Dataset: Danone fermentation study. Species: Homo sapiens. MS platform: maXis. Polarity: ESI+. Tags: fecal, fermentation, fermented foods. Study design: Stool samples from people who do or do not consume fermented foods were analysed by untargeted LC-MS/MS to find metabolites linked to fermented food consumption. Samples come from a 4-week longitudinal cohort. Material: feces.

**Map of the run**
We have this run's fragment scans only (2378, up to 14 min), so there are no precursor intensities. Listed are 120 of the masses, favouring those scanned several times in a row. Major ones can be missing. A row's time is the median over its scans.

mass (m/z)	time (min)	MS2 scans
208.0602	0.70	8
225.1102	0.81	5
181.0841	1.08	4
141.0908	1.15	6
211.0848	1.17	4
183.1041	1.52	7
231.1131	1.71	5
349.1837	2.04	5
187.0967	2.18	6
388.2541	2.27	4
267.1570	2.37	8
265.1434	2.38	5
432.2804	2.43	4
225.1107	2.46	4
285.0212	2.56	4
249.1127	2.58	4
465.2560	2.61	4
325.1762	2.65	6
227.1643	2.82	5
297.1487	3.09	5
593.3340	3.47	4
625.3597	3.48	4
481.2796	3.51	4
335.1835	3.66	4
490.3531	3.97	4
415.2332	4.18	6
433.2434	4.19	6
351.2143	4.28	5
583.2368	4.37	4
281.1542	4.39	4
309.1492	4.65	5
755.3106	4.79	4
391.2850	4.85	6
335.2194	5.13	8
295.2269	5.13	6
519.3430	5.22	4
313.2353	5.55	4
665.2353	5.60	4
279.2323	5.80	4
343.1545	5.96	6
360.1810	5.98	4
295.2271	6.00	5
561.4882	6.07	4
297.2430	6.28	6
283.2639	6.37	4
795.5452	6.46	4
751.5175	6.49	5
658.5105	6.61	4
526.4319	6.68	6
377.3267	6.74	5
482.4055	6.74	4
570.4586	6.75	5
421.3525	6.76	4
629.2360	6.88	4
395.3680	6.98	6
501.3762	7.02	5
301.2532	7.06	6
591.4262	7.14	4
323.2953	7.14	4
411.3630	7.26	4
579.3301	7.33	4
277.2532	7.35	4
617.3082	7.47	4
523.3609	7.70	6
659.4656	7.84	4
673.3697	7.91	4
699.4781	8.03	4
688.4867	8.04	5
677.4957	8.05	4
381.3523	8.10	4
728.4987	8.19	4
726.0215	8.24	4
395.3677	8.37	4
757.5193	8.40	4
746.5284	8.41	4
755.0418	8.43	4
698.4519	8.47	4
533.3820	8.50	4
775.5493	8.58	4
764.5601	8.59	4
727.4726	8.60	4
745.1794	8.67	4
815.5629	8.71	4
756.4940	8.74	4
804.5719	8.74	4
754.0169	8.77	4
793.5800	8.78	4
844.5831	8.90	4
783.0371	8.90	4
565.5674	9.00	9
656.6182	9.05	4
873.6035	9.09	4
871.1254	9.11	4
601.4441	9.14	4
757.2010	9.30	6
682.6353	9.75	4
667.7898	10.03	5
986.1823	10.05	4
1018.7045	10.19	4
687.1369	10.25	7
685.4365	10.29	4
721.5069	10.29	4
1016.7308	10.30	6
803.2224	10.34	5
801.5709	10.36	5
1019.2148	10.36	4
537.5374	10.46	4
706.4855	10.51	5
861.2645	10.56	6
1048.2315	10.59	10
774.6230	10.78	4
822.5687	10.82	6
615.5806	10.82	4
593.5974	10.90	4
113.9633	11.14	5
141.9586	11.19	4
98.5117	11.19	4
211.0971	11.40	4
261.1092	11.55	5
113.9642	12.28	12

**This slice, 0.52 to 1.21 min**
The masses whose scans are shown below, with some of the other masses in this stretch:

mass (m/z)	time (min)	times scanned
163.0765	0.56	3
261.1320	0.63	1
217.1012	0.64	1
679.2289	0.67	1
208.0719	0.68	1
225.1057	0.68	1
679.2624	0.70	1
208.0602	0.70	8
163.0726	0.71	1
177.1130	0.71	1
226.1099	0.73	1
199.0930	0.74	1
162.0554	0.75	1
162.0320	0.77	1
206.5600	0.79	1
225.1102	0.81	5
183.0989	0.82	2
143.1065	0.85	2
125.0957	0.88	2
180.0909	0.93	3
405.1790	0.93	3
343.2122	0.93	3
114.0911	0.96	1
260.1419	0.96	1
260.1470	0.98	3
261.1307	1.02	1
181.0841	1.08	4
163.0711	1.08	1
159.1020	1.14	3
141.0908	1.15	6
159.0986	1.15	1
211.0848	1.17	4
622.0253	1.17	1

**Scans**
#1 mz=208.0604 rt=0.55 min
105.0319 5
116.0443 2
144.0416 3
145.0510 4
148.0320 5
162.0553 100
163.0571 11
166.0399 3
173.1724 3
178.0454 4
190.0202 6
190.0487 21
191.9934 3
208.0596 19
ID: C10H10NO4+; most likely C10H9NO4 as [M+H]+. No structure assigned. A better scan would help confirm this.
Peak assignments: 208.0596 C10H10NO4+ (precursor); 190.0487 C10H8NO3+ (H2O lost); 162.0553 C9H8NO2+ (CH2O2 lost)

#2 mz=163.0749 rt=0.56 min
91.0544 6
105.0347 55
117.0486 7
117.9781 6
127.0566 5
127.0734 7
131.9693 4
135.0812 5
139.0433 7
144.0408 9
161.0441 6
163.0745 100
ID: Composition C10H11O2+; not identified further. A better scan would help confirm this.

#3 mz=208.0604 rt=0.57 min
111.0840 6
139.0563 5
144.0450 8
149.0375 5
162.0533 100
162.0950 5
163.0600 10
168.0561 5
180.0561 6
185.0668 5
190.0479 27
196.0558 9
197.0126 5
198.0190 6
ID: Composition C10H10NO4+; not identified further. A better scan would help confirm this.

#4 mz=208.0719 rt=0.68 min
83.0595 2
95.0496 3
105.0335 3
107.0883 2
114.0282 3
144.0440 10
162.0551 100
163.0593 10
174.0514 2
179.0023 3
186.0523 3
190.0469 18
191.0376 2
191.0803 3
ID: C9H10N3O3+; most likely C9H9N3O3 as [M+H]+. No structure assigned.

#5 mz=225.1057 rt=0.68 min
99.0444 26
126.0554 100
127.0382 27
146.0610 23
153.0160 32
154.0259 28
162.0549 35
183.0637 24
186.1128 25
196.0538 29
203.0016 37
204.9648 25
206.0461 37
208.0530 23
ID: Formula: undetermined. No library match.

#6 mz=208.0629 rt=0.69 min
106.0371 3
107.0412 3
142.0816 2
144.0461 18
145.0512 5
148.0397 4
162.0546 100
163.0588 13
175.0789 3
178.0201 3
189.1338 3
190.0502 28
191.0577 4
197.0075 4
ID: Best ion formula, uncertain: C7H14NO4S+. A better scan would help confirm this.

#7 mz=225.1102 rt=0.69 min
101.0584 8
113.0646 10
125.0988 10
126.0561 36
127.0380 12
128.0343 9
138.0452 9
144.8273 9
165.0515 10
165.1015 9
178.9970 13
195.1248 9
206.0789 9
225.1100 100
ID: Formula: undetermined. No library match.

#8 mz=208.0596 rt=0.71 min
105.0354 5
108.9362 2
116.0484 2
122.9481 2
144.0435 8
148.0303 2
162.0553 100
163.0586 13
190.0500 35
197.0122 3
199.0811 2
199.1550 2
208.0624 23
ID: C10H10NO4+; most likely C10H9NO4 as [M+H]+. No structure assigned. A better scan would help confirm this.
Peak assignments: 208.0624 C10H10NO4+ (precursor); 190.0500 C10H8NO3+ (H2O lost); 162.0553 C9H8NO2+ (CH2O2 lost); 144.0435 C9H6NO+ (CH2O2 + H2O lost)

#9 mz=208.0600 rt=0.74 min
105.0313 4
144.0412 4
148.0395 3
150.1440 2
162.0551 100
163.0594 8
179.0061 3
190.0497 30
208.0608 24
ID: C10H10NO4+; most likely C10H9NO4 as [M+H]+. No structure assigned. A better scan would help confirm this.
Peak assignments: 208.0608 C10H10NO4+ (precursor); 190.0497 C10H8NO3+ (H2O lost); 162.0551 C9H8NO2+ (CH2O2 lost)

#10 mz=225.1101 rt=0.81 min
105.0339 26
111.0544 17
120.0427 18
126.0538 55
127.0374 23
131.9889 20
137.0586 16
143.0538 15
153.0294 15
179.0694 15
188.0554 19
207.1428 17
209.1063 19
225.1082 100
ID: By mass alone: 153.0294 C6H5N2O3+. Formula: undetermined. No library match.

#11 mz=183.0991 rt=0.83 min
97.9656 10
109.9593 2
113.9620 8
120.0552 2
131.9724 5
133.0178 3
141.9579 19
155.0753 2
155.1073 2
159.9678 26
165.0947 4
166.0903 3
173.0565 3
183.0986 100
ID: Likely inorganic or metal-containing ion.

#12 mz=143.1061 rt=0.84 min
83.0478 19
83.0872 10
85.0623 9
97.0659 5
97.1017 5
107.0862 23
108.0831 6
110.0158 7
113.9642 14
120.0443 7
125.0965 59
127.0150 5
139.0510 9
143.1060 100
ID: Composition C8H15O2+; not identified further. A better scan would help confirm this.
Peak assignments: 143.1060 C8H15O2+ (precursor); 125.0965 C8H13O+ (H2O lost); 107.0862 C8H11+ (2 H2O lost); 97.1017 C7H13+ (CH2O2 lost)
Ranked candidates for C8H14O2 [M+H]+: 24% gamma-Octanolactone, CCCCC1CCC(=O)O1; 14% CCCC1CCCC(=O)O1; 62% other

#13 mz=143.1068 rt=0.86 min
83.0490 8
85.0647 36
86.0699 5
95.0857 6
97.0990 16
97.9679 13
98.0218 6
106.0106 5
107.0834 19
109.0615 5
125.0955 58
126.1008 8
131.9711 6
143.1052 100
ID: Composition C8H15O2+; not identified further. A better scan would help confirm this.
Peak assignments: 143.1052 C8H15O2+ (precursor); 125.0955 C8H13O+ (H2O lost); 95.0857 C7H11+ (CH4O2 lost); 85.0647 C5H9O+ (C3H6O lost); 83.0490 C5H7O+ (C3H8O lost)

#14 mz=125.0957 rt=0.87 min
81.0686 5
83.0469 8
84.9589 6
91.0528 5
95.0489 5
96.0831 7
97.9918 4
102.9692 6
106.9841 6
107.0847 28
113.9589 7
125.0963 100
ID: Best ion formula, uncertain: C8H13O+.

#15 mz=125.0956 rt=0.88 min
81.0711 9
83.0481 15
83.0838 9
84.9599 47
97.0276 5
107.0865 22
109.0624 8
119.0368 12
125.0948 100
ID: Composition C8H13O+; not identified further. A better scan would help confirm this.

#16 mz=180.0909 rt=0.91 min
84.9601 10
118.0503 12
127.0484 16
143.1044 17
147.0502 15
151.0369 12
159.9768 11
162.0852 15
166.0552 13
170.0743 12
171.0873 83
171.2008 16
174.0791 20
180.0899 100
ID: Formula: undetermined. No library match.

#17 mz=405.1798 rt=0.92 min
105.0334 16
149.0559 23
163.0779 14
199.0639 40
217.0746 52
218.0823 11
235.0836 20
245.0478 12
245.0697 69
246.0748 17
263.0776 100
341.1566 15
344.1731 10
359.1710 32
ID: Best ion formula, uncertain: C22H26N2NaO4+. A better scan would help confirm this.

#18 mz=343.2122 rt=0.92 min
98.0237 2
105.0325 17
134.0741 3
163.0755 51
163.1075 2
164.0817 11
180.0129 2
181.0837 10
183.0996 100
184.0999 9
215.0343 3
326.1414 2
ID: Ranked ion formulas (unconfirmed): C19H27N4O2+ 0.09. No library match.

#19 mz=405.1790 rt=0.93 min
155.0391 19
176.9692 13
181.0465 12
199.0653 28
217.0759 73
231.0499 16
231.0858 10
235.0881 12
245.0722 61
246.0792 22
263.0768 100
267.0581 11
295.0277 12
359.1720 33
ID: Best ion formula, uncertain: C22H26N2NaO4+. A better scan would help confirm this.

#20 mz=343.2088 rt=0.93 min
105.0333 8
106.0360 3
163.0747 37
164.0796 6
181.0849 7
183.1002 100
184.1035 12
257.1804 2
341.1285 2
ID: Composition C16H32NaO6+; not identified further. A better scan would help confirm this.

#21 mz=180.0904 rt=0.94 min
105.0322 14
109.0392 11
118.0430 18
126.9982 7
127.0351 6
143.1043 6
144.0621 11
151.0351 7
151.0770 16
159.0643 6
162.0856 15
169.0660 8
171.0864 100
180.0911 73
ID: By mass alone: 109.0392 C5H5N2O+. Formula: undetermined. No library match.

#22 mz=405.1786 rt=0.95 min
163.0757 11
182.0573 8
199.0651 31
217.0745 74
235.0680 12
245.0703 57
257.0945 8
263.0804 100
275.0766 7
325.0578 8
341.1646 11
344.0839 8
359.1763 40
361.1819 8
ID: Best ion formula, uncertain: C22H26N2NaO4+.

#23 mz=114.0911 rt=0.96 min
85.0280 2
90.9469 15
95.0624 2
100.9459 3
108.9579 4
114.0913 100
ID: Composition C6H12NO+; not identified further. A better scan would help confirm this.

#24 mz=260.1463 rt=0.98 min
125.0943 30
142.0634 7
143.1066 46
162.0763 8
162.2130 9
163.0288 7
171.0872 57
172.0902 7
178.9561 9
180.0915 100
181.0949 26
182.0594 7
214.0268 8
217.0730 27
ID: By mass alone: 171.0872 C6H11N4O2+. Formula: undetermined. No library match.

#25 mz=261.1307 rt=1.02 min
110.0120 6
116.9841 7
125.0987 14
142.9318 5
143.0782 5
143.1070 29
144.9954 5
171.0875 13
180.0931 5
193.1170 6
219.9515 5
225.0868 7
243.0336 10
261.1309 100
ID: Best ion formula, uncertain: C10H22NaO6+. Another ion of the same compound would help confirm this.

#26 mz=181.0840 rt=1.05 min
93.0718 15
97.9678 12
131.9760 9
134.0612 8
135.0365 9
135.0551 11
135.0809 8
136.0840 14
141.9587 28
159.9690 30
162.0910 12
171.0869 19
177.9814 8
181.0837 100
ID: Likely inorganic or metal-containing ion. A better scan would help confirm this.

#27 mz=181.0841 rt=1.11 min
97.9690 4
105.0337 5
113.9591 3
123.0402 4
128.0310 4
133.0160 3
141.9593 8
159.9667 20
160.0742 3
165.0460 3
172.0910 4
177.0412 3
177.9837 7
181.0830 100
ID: Likely inorganic or metal-containing ion. A better scan would help confirm this.

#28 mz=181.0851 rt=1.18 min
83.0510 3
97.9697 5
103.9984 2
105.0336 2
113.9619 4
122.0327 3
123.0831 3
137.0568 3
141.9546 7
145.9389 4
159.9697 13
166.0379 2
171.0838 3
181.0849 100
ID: Best ion formula, uncertain: C10H13O3+. A better scan would help confirm this.

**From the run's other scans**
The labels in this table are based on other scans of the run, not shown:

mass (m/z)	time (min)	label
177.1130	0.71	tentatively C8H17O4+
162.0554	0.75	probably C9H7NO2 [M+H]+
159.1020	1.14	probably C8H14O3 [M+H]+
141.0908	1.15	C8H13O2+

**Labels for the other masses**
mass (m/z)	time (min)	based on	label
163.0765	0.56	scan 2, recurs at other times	probably C10H11O2+ (perhaps background, or a peak's tail)
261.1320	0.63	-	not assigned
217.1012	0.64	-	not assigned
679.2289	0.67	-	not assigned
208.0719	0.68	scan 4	probably C9H9N3O3 [M+H]+
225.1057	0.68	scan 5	not assigned
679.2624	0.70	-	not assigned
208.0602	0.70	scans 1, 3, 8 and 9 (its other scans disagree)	probably C10H9NO4 [M+H]+
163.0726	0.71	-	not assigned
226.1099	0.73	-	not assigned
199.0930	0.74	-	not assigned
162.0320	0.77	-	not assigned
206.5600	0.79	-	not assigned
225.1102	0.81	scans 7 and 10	not assigned
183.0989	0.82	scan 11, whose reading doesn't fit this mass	not assigned
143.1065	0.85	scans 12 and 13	probably C8H15O2+
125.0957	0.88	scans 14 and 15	tentatively C8H13O+
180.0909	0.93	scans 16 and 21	not assigned
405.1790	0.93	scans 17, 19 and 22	tentatively C22H26N2NaO4+
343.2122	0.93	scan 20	probably C16H32NaO6+
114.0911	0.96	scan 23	probably C6H12NO+
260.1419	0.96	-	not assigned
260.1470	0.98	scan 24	not assigned
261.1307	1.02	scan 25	tentatively C10H22NaO6+
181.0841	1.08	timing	probably [M+Na]+ of the molecule that gives 159.1020 (C8H14O3)
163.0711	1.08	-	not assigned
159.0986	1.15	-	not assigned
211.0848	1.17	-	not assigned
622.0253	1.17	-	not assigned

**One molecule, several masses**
- At 1.14 min, 2 masses probably come from one molecule, C8H14O3: 159.1020 [M+H]+ and 181.0841 [M+Na]+.